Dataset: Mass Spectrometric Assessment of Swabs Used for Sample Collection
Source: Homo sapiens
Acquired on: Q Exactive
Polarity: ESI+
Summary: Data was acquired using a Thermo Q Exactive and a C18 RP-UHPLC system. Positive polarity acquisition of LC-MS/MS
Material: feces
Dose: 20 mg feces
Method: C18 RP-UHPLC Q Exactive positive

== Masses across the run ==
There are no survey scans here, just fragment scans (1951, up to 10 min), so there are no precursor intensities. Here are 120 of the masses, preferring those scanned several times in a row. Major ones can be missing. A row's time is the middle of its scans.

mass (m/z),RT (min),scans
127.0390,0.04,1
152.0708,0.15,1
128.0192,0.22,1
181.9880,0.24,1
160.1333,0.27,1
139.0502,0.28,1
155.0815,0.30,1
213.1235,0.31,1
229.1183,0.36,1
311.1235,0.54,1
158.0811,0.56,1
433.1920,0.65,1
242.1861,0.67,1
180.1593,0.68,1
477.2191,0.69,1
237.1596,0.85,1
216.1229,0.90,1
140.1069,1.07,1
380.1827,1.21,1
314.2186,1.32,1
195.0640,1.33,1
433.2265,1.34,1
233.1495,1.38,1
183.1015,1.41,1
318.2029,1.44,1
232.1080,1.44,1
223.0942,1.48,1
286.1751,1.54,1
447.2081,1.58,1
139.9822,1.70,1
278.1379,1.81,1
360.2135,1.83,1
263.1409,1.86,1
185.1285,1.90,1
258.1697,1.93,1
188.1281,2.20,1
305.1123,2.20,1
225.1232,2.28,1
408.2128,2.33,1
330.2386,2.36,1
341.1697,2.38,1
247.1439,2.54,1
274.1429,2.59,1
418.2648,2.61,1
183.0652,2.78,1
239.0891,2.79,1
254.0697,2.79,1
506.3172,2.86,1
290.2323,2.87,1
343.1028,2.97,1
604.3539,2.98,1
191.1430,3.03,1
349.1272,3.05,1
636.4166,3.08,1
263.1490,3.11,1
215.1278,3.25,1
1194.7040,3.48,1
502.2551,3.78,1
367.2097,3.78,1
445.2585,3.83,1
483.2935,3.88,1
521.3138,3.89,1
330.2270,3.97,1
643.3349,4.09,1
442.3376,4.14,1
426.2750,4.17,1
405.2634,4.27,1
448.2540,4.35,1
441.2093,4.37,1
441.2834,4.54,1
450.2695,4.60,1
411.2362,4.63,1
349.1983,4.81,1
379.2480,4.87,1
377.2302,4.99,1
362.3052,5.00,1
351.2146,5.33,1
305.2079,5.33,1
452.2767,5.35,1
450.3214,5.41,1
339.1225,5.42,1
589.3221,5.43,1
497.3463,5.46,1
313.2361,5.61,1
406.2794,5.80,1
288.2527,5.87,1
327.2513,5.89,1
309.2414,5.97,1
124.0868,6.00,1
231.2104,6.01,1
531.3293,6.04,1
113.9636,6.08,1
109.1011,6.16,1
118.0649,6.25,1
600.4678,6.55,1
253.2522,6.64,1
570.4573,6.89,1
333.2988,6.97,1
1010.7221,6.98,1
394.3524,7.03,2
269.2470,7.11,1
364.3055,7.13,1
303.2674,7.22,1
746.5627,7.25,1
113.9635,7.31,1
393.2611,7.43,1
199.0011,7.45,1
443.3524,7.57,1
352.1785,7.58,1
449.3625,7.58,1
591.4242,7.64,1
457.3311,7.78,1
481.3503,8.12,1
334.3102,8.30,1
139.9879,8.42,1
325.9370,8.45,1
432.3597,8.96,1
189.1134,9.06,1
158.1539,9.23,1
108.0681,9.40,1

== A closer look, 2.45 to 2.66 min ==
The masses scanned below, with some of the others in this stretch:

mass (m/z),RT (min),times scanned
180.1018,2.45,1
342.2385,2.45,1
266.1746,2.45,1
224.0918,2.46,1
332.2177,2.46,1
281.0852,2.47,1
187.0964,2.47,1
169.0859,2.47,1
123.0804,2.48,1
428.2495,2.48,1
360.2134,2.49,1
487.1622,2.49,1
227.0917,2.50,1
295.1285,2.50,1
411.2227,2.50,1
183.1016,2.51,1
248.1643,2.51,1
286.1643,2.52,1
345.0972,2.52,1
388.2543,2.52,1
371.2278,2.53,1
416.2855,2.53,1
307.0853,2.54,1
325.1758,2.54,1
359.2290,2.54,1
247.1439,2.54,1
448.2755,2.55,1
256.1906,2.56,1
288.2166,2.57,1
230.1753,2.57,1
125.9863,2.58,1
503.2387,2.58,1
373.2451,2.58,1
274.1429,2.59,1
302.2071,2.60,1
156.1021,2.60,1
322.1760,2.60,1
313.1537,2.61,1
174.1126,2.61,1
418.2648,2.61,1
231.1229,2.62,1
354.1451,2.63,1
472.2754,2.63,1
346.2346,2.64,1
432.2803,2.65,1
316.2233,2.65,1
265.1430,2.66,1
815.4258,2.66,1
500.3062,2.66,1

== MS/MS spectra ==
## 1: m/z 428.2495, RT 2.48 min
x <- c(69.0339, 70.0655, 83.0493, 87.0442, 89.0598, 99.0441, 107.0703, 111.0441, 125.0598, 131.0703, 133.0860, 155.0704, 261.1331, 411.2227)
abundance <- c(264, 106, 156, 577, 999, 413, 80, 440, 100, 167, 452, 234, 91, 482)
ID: Likely formula C18H34O10 ([M+NH4]+, ion C18H38NO10+).
Peaks:
69.0339 = C4H5O+
83.0493 = C5H7O+
87.0442 = C4H7O2+
89.0598 = C4H9O2+
99.0441 = C5H7O2+
107.0703 = C4H11O3+
111.0441 = C6H7O2+
125.0598 = C7H9O2+
131.0703 = C6H11O3+
133.0860 = C6H13O3+
155.0704 = C8H11O3+
411.2227 = C18H35O10+ (loss of NH3)

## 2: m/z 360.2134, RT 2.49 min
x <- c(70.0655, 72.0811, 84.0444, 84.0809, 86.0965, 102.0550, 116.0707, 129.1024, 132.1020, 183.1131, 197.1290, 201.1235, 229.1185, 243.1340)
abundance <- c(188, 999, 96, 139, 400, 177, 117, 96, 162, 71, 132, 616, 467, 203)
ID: Fragments with one fitting formula: 129.1024 C6H13N2O+, 116.0707 C5H10NO2+, 102.0550 C4H8NO2+, 86.0965 C5H12N+, 84.0809 C5H10N+, 84.0444 C4H6NO+, 72.0811 C4H10N+, 70.0655 C4H8N+. Candidate ion formulas, none certain: C16H30N3O6+, score 0.23. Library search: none.

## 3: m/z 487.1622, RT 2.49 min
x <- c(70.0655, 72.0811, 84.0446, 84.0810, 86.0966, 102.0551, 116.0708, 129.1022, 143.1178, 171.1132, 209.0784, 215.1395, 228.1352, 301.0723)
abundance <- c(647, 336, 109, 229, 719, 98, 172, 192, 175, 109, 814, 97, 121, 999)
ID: Fragments with one fitting formula: 116.0708 C5H10NO2+, 102.0551 C4H8NO2+, 86.0966 C5H12N+, 84.0810 C5H10N+, 84.0446 C4H6NO+, 72.0811 C4H10N+, 70.0655 C4H8N+. No confident formula. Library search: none.

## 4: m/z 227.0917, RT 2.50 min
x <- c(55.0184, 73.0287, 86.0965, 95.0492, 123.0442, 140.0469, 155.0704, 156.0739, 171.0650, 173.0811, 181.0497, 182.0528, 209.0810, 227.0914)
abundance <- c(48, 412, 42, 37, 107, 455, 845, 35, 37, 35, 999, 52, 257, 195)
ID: Likely COc1cc(C(=O)CCO)cc(OC)c1O (C11H14O5, [M+H]+).
Peaks:
55.0184 = C3H3O+
73.0287 = C3H5O2+
123.0442 = C7H7O2+
140.0469 = C7H8O3+•
155.0704 = C8H11O3+ (loss of C3H4O2)
181.0497 = C9H9O4+ (loss of C2H6O)
209.0810 = C11H13O4+ (loss of H2O)
227.0914 = C11H15O5+ precursor
Chance of each structure for C11H14O5 [M+H]+:
COc1cc(C(=O)CCO)cc(OC)c1O (73%)
not listed (27%)

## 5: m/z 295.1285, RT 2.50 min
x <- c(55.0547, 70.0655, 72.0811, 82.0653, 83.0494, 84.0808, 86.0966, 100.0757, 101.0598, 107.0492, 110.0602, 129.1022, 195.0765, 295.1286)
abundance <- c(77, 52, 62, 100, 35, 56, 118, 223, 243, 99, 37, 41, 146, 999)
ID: Tentative composition C14H19N2O5+.
Peaks:
55.0547 = C4H7+
70.0655 = C4H8N+
72.0811 = C4H10N+
82.0653 = C5H8N+
83.0494 = C5H7O+
84.0808 = C5H10N+
86.0966 = C5H12N+
100.0757 = C5H10NO+
101.0598 = C5H9O2+
107.0492 = C7H7O+
110.0602 = C6H8NO+
129.1022 = C6H13N2O+
195.0765 = C9H11N2O3+
295.1286 = C14H19N2O5+ precursor

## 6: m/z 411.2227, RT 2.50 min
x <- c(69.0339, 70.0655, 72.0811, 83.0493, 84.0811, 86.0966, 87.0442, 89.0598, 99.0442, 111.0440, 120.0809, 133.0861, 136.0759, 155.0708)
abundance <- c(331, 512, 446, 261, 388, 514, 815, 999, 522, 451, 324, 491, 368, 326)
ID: Elutes with scan 1, and together they fit one molecule, C18H34O10, as [M+NH4]+ there and [M+H]+ here. Without that clue: Fragments with one fitting formula: 155.0708 C8H11O3+, 136.0759 C8H10NO+, 133.0861 C6H13O3+, 120.0809 C8H10N+, 99.0442 C5H7O2+, 89.0598 C4H9O2+, 87.0442 C4H7O2+, 86.0966 C5H12N+, 84.0811 C5H10N+, 83.0493 C5H7O+, 72.0811 C4H10N+, 70.0655 C4H8N+, 69.0339 C4H5O+. No confident formula. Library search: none.

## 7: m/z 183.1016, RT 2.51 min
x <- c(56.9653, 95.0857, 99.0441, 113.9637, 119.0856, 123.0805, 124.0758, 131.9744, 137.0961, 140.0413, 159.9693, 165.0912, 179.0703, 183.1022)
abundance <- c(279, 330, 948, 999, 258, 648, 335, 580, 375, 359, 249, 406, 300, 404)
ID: Likely formula C10H14O3 ([M+H]+, ion C10H15O3+).

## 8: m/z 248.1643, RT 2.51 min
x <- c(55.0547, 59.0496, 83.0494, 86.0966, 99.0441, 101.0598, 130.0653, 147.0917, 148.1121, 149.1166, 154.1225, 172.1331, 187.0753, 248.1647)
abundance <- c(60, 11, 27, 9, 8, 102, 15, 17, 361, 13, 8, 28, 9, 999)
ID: Ion formula C15H22NO2+; adduct and structure open.
Peaks:
55.0547 = C4H7+
83.0494 = C5H7O+
101.0598 = C5H9O2+
130.0653 = C9H8N+
148.1121 = C10H14N+
172.1331 = C9H18NO2+ (loss of C6H4)
248.1647 = C15H22NO2+ precursor

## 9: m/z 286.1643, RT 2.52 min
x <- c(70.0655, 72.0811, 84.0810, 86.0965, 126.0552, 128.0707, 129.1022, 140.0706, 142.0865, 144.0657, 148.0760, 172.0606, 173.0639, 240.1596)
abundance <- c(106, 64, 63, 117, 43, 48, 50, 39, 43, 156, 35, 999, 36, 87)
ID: Ion formula C14H24NO5+; adduct and structure open.
Peaks:
70.0655 = C4H8N+
72.0811 = C4H10N+
84.0810 = C5H10N+
86.0965 = C5H12N+
126.0552 = C6H8NO2+
128.0707 = C6H10NO2+
142.0865 = C7H12NO2+
144.0657 = C6H10NO3+
172.0606 = C7H10NO4+
240.1596 = C13H22NO3+ (loss of CH2O2)

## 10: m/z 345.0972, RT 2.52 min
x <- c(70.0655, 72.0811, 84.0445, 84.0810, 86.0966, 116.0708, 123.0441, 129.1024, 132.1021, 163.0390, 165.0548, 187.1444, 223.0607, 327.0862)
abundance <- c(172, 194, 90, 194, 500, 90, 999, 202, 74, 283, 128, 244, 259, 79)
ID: Fragments with one fitting formula: 132.1021 C6H14NO2+, 129.1024 C6H13N2O+, 116.0708 C5H10NO2+, 86.0966 C5H12N+, 84.0810 C5H10N+, 84.0445 C4H6NO+, 72.0811 C4H10N+, 70.0655 C4H8N+. No confident formula. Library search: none.

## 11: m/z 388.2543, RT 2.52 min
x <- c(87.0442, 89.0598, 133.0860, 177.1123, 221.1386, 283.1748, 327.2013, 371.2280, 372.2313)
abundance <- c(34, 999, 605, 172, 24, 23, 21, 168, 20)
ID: Octaethylene glycol, OCCOCCOCCOCCOCCOCCOCCOCCO; C16H34O9, [M+NH4]+. No standard was run. Class: Organooxygen compounds.
Peaks:
89.0598 = C4H9O2+
133.0860 = C6H13O3+
177.1123 = C8H17O4+
371.2280 = C16H35O9+ (loss of NH3)
Chance of each structure for C16H34O9 [M+NH4]+:
Octaethylene glycol, OCCOCCOCCOCCOCCOCCOCCOCCO (91%)
not listed (9%)

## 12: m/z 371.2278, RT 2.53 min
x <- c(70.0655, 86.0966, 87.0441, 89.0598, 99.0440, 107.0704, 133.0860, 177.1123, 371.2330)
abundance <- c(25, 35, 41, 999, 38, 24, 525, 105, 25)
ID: Appears at about the same time as scan 11, and together they fit one molecule, C16H34O9, as [M+NH4]+ there and [M+H]+ here. [M+H]+ of C16H34O9; best candidate, uncertain: Octaethylene glycol, OCCOCCOCCOCCOCCOCCOCCOCCO. Class: Organooxygen compounds.
Peaks:
87.0441 = C4H7O2+
89.0598 = C4H9O2+
133.0860 = C6H13O3+
177.1123 = C8H17O4+
Chance of each structure for C16H34O9 [M+H]+:
Octaethylene glycol, OCCOCCOCCOCCOCCOCCOCCOCCO (64%)
not listed (36%)

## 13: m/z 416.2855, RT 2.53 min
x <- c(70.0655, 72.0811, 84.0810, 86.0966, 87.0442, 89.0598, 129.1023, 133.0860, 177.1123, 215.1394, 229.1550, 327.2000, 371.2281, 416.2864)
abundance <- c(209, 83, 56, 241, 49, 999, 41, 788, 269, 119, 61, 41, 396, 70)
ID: Tentative composition C18H42NO9+. Class: Organooxygen compounds.
Peaks:
87.0442 = C4H7O2+
89.0598 = C4H9O2+
133.0860 = C6H13O3+
177.1123 = C8H17O4+
327.2000 = C14H31O8+ (loss of C4H11NO)
371.2281 = C16H35O9+ (loss of C2H7N)
416.2864 = C18H42NO9+ precursor

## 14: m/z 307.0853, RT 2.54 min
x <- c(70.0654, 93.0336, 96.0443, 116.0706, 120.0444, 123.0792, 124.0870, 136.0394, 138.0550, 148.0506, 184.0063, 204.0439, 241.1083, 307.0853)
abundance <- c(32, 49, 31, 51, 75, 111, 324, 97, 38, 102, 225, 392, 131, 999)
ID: Likely Cc1cc(C)nc(NS(=O)(=O)c2ccc(NC=O)cc2)n1 (C13H14N4O3S, [M+H]+). Class: Benzene and substituted derivatives.
Peaks:
70.0654 = C4H8N+
93.0336 = C6H5O+
96.0443 = C5H6NO+
116.0706 = C5H10NO2+
120.0444 = C7H6NO+
123.0792 = C6H9N3+•
124.0870 = C6H10N3+
136.0394 = C7H6NO2+
138.0550 = C7H8NO2+
148.0506 = C7H6N3O+
184.0063 = C7H6NO3S+
204.0439 = C6H10N3O3S+
241.1083 = C13H13N4O+ (loss of H2O2S)
307.0853 = C13H15N4O3S+ precursor
Chance of each structure for C13H14N4O3S [M+H]+:
Cc1cc(C)nc(NS(=O)(=O)c2ccc(NC=O)cc2)n1 (72%)
not listed (28%)

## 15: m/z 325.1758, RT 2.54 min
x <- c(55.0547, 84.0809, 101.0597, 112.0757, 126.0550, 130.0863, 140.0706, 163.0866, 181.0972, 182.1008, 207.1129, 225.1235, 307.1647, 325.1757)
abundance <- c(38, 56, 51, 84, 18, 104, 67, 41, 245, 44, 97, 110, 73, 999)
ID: Tentative composition C16H25N2O5+.
Peaks:
55.0547 = C4H7+
84.0809 = C5H10N+
101.0597 = C5H9O2+
112.0757 = C6H10NO+
126.0550 = C6H8NO2+
130.0863 = C6H12NO2+
140.0706 = C7H10NO2+
163.0866 = C9H11N2O+
181.0972 = C9H13N2O2+
207.1129 = C11H15N2O2+
225.1235 = C11H17N2O3+
307.1647 = C16H23N2O4+ (loss of H2O)
325.1757 = C16H25N2O5+ precursor

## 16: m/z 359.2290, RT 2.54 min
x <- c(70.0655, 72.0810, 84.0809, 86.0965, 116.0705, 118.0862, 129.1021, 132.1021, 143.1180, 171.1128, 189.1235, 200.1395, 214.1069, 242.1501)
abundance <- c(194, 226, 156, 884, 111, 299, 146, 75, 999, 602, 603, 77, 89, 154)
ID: Likely formula C16H30N4O5 ([M+H]+, ion C16H31N4O5+). Class: Polypeptides.
Peaks:
70.0655 = C4H8N+
72.0810 = C4H10N+
84.0809 = C5H10N+
86.0965 = C5H12N+
116.0705 = C5H10NO2+
118.0862 = C5H12NO2+
129.1021 = C6H13N2O+
132.1021 = C6H14NO2+
143.1180 = C7H15N2O+
171.1128 = C8H15N2O2+
189.1235 = C8H17N2O3+
200.1395 = C9H18N3O2+
214.1069 = C10H16NO4+
242.1501 = C11H20N3O3+

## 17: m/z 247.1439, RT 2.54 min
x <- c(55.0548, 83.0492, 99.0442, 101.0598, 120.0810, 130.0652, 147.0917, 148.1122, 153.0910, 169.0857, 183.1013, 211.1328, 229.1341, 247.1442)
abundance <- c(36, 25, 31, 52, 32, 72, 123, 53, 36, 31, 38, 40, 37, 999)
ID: Tentative composition C14H19N2O2+.
Peaks:
55.0548 = C4H7+
83.0492 = C5H7O+
99.0442 = C5H7O2+
101.0598 = C5H9O2+
120.0810 = C8H10N+
130.0652 = C9H8N+
147.0917 = C9H11N2+
148.1122 = C10H14N+ (loss of C4H5NO2)
153.0910 = C9H13O2+ (loss of C5H6N2)
229.1341 = C14H17N2O+ (loss of H2O)
247.1442 = C14H19N2O2+ precursor

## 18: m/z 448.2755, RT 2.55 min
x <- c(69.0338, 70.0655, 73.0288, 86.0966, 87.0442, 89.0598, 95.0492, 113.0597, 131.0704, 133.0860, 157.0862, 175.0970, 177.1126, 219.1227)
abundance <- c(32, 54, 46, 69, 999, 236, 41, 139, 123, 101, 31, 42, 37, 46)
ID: Tentative composition C18H42NO11+.
Peaks:
73.0288 = C3H5O2+
87.0442 = C4H7O2+
89.0598 = C4H9O2+
95.0492 = C6H7O+
113.0597 = C6H9O2+
131.0704 = C6H11O3+
133.0860 = C6H13O3+
175.0970 = C8H15O4+
219.1227 = C10H19O5+

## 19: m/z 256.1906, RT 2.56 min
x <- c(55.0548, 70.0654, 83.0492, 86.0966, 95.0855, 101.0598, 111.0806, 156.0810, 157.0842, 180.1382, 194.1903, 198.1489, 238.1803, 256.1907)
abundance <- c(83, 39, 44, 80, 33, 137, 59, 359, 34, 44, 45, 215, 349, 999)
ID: Tentative composition C14H26NO3+.
Peaks:
55.0548 = C4H7+
70.0654 = C4H8N+
83.0492 = C5H7O+
86.0966 = C5H12N+
95.0855 = C7H11+
101.0598 = C5H9O2+
111.0806 = C7H11O+
180.1382 = C11H18NO+ (loss of C3H8O2)
194.1903 = C13H24N+ (loss of CH2O3)
198.1489 = C11H20NO2+ (loss of C3H6O)
238.1803 = C14H24NO2+ (loss of H2O)
256.1907 = C14H26NO3+ precursor

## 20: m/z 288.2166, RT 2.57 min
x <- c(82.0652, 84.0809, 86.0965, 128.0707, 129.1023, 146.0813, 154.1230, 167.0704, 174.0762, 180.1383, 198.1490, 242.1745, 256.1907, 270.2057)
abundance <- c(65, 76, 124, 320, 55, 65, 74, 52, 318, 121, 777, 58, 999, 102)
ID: Ion formula C15H30NO4+; adduct and structure open.
Peaks:
82.0652 = C5H8N+
84.0809 = C5H10N+
86.0965 = C5H12N+
128.0707 = C6H10NO2+
146.0813 = C6H12NO3+
154.1230 = C9H16NO+
174.0762 = C7H12NO4+
198.1490 = C11H20NO2+ (loss of C4H10O2)
242.1745 = C13H24NO3+ (loss of C2H6O)
256.1907 = C14H26NO3+ (loss of CH4O)
270.2057 = C15H28NO3+ (loss of H2O)

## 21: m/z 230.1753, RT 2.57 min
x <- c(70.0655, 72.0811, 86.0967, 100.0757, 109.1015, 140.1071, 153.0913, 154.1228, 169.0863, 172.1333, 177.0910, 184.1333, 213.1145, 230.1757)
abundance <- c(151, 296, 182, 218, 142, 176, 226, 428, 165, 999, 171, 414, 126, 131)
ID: Likely formula C12H23NO3 ([M+H]+, ion C12H24NO3+).
Peaks:
70.0655 = C4H8N+
72.0811 = C4H10N+
86.0967 = C5H12N+
100.0757 = C5H10NO+
109.1015 = C8H13+
140.1071 = C8H14NO+ (loss of C4H10O2)
153.0913 = C9H13O2+
154.1228 = C9H16NO+ (loss of C3H8O2)
172.1333 = C9H18NO2+ (loss of C3H6O)
184.1333 = C10H18NO2+ (loss of C2H6O)
230.1757 = C12H24NO3+ precursor

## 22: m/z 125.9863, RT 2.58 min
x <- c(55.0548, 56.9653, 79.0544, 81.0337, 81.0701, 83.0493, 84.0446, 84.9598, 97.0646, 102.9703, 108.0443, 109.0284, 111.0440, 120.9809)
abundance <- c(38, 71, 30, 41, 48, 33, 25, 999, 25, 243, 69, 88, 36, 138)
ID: Reads as calcium adduct ion (CaC3H4NO2+).

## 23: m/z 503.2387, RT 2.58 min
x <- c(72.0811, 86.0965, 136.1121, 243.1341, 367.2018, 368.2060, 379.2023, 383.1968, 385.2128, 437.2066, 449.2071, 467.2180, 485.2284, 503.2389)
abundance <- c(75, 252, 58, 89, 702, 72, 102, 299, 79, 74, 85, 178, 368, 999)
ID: Likely formula C26H34N2O8 ([M+H]+, ion C26H35N2O8+).
Peaks:
72.0811 = C4H10N+
86.0965 = C5H12N+
136.1121 = C9H14N+
243.1341 = C11H19N2O4+
367.2018 = C22H27N2O3+
379.2023 = C23H27N2O3+
383.1968 = C22H27N2O4+
385.2128 = C22H29N2O4+
437.2066 = C25H29N2O5+
449.2071 = C26H29N2O5+ (loss of 3 H2O)
467.2180 = C26H31N2O6+ (loss of 2 H2O)
485.2284 = C26H33N2O7+ (loss of H2O)
503.2389 = C26H35N2O8+ precursor

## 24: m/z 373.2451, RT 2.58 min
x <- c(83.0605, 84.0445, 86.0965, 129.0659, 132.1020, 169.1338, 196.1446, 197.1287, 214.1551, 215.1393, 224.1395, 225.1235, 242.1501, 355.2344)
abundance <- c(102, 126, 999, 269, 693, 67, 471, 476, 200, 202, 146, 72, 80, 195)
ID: Likely formula C17H32N4O5 ([M+H]+, ion C17H33N4O5+).
Peaks:
83.0605 = C4H7N2+
84.0445 = C4H6NO+
86.0965 = C5H12N+
129.0659 = C5H9N2O2+
132.1020 = C6H14NO2+
169.1338 = C9H17N2O+
196.1446 = C10H18N3O+
197.1287 = C10H17N2O2+
214.1551 = C10H20N3O2+
215.1393 = C10H19N2O3+
224.1395 = C11H18N3O2+
225.1235 = C11H17N2O3+
242.1501 = C11H20N3O3+
355.2344 = C17H31N4O4+ (loss of H2O)
Chance of each structure for C17H32N4O5 [M+H]+:
Gln-Ile-Leu, CCC(C)C(NC(=O)C(N)CCC(N)=O)C(=O)NC(CC(C)C)C(=O)O (8%)
Gln-Leu-Ile, CCC(C)C(NC(=O)C(CC(C)C)NC(=O)C(N)CCC(N)=O)C(=O)O (5%)
Gln-Leu-Leu, CC(C)CC(NC(=O)C(CC(C)C)NC(=O)C(N)CCC(N)=O)C(=O)O (5%)
not listed (82%)

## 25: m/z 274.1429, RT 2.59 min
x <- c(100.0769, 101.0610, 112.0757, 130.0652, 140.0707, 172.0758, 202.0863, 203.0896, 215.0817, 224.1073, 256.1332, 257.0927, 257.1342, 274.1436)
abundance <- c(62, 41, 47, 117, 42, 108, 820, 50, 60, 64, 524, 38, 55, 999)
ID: Likely formula C16H19NO3 ([M+H]+, ion C16H20NO3+). Class: Quinolines and derivatives.
Peaks:
112.0757 = C6H10NO+
130.0652 = C9H8N+
140.0707 = C7H10NO2+
172.0758 = C11H10NO+
202.0863 = C12H12NO2+ (loss of C4H8O)
224.1073 = C15H14NO+
256.1332 = C16H18NO2+ (loss of H2O)
274.1436 = C16H20NO3+ precursor
Chance of each structure:
Edulinine, COc1c(CC(O)C(C)(C)O)c(=O)n(C)c2ccccc12 as [M+H-H2O]+ (8%)
Orijanone, COc1c(CC(=O)C(C)C)c(=O)n(C)c2ccccc12 as [M+H]+ (7%)
COc1c2c(nc3c(C)cccc13)OC(C(C)(C)O)C2 as [M+H]+ (in silico) (4%)
COc1c(CC2OC2(C)C)c(=O)n(C)c2ccccc12 as [M+H]+ (4%)
not listed (77%)

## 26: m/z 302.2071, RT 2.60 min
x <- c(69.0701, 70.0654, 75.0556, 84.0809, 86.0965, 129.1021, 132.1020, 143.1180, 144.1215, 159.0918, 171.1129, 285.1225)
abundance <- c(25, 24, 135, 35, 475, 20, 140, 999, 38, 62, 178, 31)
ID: Level 3: related to the [M+H]+ ion of ValylIsoleucine, CCC(C)C(NC(=O)C(N)C(C)C)C(=O)O, with +C3H5NO (+71.0371 Da). 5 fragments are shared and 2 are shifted. Formula C14H27N3O4, [M+H]+. The formula is firmer than the structure.
Peaks:
70.0654 = C4H8N+
84.0809 = C5H10N+
86.0965 = C5H12N+
129.1021 = C6H13N2O+
132.1020 = C6H14NO2+
143.1180 = C7H15N2O+

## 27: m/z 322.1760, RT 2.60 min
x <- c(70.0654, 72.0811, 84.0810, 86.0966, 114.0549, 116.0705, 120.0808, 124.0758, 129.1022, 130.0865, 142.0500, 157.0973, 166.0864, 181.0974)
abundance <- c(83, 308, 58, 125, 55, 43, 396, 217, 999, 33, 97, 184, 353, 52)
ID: Likely formula C16H23N3O4 ([M+H]+, ion C16H24N3O4+).
Peaks:
70.0654 = C4H8N+
72.0811 = C4H10N+
84.0810 = C5H10N+
86.0966 = C5H12N+
114.0549 = C5H8NO2+
116.0705 = C5H10NO2+
120.0808 = C8H10N+
124.0758 = C7H10NO+
129.1022 = C6H13N2O+
142.0500 = C6H8NO3+
157.0973 = C7H13N2O2+
166.0864 = C9H12NO2+
181.0974 = C9H13N2O2+

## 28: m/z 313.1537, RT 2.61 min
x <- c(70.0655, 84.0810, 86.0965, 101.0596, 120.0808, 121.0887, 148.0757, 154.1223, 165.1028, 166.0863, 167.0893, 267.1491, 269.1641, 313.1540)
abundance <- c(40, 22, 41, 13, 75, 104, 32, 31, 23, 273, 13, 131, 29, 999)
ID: Likely formula C18H20N2O3 ([M+H]+, ion C18H21N2O3+). Class: Carboxylic acids and derivatives.
Peaks:
70.0655 = C4H8N+
84.0810 = C5H10N+
86.0965 = C5H12N+
101.0596 = C5H9O2+
120.0808 = C8H10N+
121.0887 = C8H11N+•
148.0757 = C9H10NO+
154.1223 = C9H16NO+
165.1028 = C9H13N2O+
166.0863 = C9H12NO2+
267.1491 = C17H19N2O+ (loss of CH2O2)
269.1641 = C17H21N2O+ (loss of CO2)
313.1540 = C18H21N2O3+ precursor
Chance of each structure for C18H20N2O3 [M+H]+:
Phe-Phe, NC(Cc1ccccc1)C(=O)NC(Cc1ccccc1)C(=O)O (29%)
not listed (71%)

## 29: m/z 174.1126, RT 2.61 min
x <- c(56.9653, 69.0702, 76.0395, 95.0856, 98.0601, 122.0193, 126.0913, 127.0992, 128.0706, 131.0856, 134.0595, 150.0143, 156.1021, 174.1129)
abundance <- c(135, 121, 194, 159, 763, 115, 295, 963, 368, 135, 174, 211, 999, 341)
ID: Likely formula C8H15NO3 ([M+H]+, ion C8H16NO3+).
Peaks:
69.0702 = C5H9+
76.0395 = C2H6NO2+ (loss of C6H10O)
95.0856 = C7H11+ (loss of CH5NO3)
98.0601 = C5H8NO+ (loss of C3H8O2)
126.0913 = C7H12NO+ (loss of CH4O2)
128.0706 = C6H10NO2+ (loss of C2H6O)
156.1021 = C8H14NO2+ (loss of H2O)
174.1129 = C8H16NO3+ precursor

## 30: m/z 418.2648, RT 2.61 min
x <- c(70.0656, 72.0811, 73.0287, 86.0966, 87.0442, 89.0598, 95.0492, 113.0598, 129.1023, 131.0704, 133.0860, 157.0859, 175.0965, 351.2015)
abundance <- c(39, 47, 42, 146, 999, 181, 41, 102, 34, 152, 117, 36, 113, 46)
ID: Tentative composition C17H40NO10+.
Peaks:
73.0287 = C3H5O2+
87.0442 = C4H7O2+
89.0598 = C4H9O2+
95.0492 = C6H7O+
113.0598 = C6H9O2+
131.0704 = C6H11O3+
133.0860 = C6H13O3+
175.0965 = C8H15O4+
351.2015 = C16H31O8+
Chance of each structure for C17H36O10 [M+NH4]+:
COC(O)COCCOCCOCCOCCOCCOCCOCCO (11%)
not listed (89%)

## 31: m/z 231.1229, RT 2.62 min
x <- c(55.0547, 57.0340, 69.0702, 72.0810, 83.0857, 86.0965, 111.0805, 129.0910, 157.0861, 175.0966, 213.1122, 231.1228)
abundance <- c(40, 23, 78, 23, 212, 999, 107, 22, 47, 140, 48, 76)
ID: Fragments with one fitting formula: 86.0965 C5H12N+, 83.0857 C6H11+, 69.0702 C5H9+. Candidate ion formulas, none certain: C12H15N4O+, score 0.11. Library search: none.

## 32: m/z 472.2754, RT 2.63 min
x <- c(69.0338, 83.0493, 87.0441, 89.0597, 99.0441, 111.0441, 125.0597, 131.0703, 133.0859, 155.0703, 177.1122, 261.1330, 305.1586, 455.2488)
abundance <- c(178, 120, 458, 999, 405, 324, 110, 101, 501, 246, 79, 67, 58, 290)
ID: Likely formula C20H38O11 ([M+NH4]+, ion C20H42NO11+).
Peaks:
69.0338 = C4H5O+
83.0493 = C5H7O+
87.0441 = C4H7O2+
89.0597 = C4H9O2+
99.0441 = C5H7O2+
111.0441 = C6H7O2+
125.0597 = C7H9O2+
131.0703 = C6H11O3+
133.0859 = C6H13O3+
155.0703 = C8H11O3+
177.1122 = C8H17O4+
455.2488 = C20H39O11+ (loss of NH3)
Chance of each structure for C20H38O11 [M+NH4]+:
OCCOCCOCCOCCOC1COC2C(OCCOCCOCCO)COC12 (in silico) (12%)
OCCOCCOCCOCCOC=COC=COCCOCCOCCOCCO (in silico) (3%)
not listed (85%)

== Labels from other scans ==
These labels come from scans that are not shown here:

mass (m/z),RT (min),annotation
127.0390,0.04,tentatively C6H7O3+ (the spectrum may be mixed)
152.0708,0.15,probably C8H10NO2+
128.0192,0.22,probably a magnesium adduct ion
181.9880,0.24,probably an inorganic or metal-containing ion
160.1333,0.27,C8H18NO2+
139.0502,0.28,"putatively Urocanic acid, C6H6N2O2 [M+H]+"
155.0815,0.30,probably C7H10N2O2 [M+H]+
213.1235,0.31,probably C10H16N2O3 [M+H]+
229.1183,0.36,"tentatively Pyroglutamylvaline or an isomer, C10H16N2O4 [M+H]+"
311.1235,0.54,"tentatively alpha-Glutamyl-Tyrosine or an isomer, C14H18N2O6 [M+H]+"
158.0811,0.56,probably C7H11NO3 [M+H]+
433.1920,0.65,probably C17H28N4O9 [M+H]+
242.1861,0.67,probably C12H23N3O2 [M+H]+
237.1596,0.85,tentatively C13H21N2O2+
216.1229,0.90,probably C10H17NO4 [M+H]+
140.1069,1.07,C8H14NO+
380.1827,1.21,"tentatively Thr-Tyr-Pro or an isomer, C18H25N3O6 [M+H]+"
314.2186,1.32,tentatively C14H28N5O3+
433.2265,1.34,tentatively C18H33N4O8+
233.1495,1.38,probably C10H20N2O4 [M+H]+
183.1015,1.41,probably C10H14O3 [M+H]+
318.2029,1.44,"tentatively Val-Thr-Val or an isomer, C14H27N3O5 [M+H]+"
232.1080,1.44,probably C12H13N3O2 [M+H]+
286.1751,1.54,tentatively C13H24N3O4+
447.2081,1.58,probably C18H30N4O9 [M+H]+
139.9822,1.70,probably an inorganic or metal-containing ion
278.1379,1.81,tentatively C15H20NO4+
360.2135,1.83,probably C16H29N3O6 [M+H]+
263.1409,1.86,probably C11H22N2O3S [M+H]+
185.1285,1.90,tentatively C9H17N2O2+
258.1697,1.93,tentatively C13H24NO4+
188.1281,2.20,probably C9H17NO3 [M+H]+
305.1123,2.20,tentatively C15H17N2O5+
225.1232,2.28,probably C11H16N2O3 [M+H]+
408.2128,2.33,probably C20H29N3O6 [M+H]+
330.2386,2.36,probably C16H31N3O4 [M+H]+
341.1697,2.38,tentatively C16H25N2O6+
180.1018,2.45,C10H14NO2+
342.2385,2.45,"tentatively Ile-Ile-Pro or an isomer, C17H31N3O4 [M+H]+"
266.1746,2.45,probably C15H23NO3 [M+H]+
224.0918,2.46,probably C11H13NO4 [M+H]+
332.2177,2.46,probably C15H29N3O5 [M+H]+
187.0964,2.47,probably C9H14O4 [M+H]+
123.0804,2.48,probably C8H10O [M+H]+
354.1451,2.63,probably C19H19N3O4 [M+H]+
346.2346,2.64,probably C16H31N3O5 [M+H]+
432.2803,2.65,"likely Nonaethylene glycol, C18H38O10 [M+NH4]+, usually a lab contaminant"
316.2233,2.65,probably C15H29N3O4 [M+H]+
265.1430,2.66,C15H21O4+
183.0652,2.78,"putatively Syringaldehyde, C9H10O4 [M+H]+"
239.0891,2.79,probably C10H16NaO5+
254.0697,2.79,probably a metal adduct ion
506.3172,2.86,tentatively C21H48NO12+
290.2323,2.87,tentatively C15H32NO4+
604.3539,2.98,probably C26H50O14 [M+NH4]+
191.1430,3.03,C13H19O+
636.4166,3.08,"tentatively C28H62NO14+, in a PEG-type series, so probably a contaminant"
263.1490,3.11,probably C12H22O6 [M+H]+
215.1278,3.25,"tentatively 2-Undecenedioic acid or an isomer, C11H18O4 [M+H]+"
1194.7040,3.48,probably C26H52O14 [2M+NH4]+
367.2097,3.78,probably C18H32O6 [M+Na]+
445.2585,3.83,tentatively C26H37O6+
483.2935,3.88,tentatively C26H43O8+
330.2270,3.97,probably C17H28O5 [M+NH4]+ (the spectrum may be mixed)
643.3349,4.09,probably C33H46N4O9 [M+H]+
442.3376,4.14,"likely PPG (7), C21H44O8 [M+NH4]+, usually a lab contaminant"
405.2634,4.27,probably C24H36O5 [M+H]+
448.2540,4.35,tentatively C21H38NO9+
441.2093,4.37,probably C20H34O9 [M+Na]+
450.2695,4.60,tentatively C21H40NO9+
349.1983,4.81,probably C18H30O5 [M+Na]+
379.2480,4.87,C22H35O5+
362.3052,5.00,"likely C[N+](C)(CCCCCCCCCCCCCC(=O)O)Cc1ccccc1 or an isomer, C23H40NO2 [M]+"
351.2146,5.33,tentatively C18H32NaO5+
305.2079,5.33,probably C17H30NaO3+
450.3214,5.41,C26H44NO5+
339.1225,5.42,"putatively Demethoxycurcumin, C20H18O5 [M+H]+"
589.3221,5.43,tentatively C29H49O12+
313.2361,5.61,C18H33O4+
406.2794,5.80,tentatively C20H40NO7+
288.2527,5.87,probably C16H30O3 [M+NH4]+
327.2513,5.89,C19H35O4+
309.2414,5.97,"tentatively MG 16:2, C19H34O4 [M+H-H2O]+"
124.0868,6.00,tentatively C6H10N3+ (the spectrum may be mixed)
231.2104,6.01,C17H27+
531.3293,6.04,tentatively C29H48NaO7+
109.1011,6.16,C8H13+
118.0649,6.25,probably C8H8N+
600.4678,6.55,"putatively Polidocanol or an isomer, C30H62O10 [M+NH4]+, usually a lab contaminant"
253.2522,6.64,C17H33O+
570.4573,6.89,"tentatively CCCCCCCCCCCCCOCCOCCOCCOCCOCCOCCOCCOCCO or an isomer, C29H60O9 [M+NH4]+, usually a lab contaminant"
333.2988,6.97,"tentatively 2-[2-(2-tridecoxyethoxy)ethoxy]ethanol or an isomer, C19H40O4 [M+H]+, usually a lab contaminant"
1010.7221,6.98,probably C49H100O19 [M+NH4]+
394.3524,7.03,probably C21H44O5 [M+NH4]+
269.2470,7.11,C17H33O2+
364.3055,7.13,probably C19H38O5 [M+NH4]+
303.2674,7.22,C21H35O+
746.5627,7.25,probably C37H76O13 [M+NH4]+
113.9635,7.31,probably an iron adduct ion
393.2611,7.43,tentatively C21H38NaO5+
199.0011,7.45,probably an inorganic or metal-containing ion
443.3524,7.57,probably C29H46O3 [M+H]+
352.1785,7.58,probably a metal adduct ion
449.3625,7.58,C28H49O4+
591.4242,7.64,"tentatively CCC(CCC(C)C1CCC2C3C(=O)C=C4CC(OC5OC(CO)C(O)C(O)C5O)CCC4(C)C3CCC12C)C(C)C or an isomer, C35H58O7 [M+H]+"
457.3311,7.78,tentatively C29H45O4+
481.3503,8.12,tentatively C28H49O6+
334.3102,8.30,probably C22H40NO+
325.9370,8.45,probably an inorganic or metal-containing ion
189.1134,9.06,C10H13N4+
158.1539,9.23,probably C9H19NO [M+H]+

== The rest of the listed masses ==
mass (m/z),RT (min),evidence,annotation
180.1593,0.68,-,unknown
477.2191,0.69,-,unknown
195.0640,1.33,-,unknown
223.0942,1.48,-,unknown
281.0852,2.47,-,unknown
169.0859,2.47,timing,probably [M+H-H2O]+ of the molecule that gives 187.0964 (C9H14O4)
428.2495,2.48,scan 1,probably C18H34O10 [M+NH4]+
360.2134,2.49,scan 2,unknown
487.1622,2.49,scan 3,unknown
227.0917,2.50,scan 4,"likely COc1cc(C(=O)CCO)cc(OC)c1O, C11H14O5 [M+H]+"
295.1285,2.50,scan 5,tentatively C14H19N2O5+
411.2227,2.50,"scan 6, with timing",probably [M+H]+ of the molecule that gives 428.2495 (C18H34O10)
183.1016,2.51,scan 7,probably C10H14O3 [M+H]+
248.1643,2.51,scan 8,C15H22NO2+
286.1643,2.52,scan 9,C14H24NO5+
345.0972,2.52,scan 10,unknown
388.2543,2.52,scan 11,"Octaethylene glycol, C16H34O9 [M+NH4]+, usually a lab contaminant"
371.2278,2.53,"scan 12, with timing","probably [M+H]+ of the molecule that gives 388.2543 (Octaethylene glycol), usually a lab contaminant"
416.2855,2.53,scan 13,"tentatively C18H42NO9+, in a PEG-type series, so probably a contaminant"
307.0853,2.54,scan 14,"likely Cc1cc(C)nc(NS(=O)(=O)c2ccc(NC=O)cc2)n1, C13H14N4O3S [M+H]+"
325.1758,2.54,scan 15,tentatively C16H25N2O5+
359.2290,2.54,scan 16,probably C16H30N4O5 [M+H]+
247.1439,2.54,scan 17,tentatively C14H19N2O2+
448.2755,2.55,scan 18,tentatively C18H42NO11+
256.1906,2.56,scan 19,tentatively C14H26NO3+
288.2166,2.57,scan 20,C15H30NO4+
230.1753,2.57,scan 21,probably C12H23NO3 [M+H]+
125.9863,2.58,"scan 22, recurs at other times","probably a calcium adduct ion (perhaps background, or a peak's tail)"
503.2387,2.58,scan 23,probably C26H34N2O8 [M+H]+
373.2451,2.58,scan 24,probably C17H32N4O5 [M+H]+
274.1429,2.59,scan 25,probably C16H19NO3 [M+H]+
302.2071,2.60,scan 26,probably C14H27N3O4 [M+H]+
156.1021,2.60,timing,probably [M+H-H2O]+ of the molecule that gives 174.1126 (C8H15NO3)
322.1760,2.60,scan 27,probably C16H23N3O4 [M+H]+
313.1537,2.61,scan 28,probably C18H20N2O3 [M+H]+
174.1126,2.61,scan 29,probably C8H15NO3 [M+H]+
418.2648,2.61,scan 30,tentatively C17H40NO10+
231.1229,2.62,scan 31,unknown
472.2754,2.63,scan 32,probably C20H38O11 [M+NH4]+
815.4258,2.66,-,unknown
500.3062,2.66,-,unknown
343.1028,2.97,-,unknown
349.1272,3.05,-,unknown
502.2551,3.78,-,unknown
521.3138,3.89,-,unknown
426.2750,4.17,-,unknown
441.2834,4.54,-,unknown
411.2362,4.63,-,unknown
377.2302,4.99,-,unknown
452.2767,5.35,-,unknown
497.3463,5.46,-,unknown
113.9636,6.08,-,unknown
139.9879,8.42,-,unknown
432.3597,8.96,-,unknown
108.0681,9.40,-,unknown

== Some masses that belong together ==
- At 2.47 min, 2 masses probably come from one molecule, C9H14O4: 187.0964 [M+H]+ and 169.0859 [M+H-H2O]+.
- At 2.48 min, 2 masses probably come from one molecule, C18H34O10: 428.2495 [M+NH4]+ and 411.2227 [M+H]+.
- At 2.52 min, 2 masses probably come from one molecule, Octaethylene glycol (C16H34O9), usually a lab contaminant: 388.2543 [M+NH4]+ and 371.2278 [M+H]+.
- At 2.61 min, 2 masses probably come from one molecule, C8H15NO3: 174.1126 [M+H]+ and 156.1021 [M+H-H2O]+.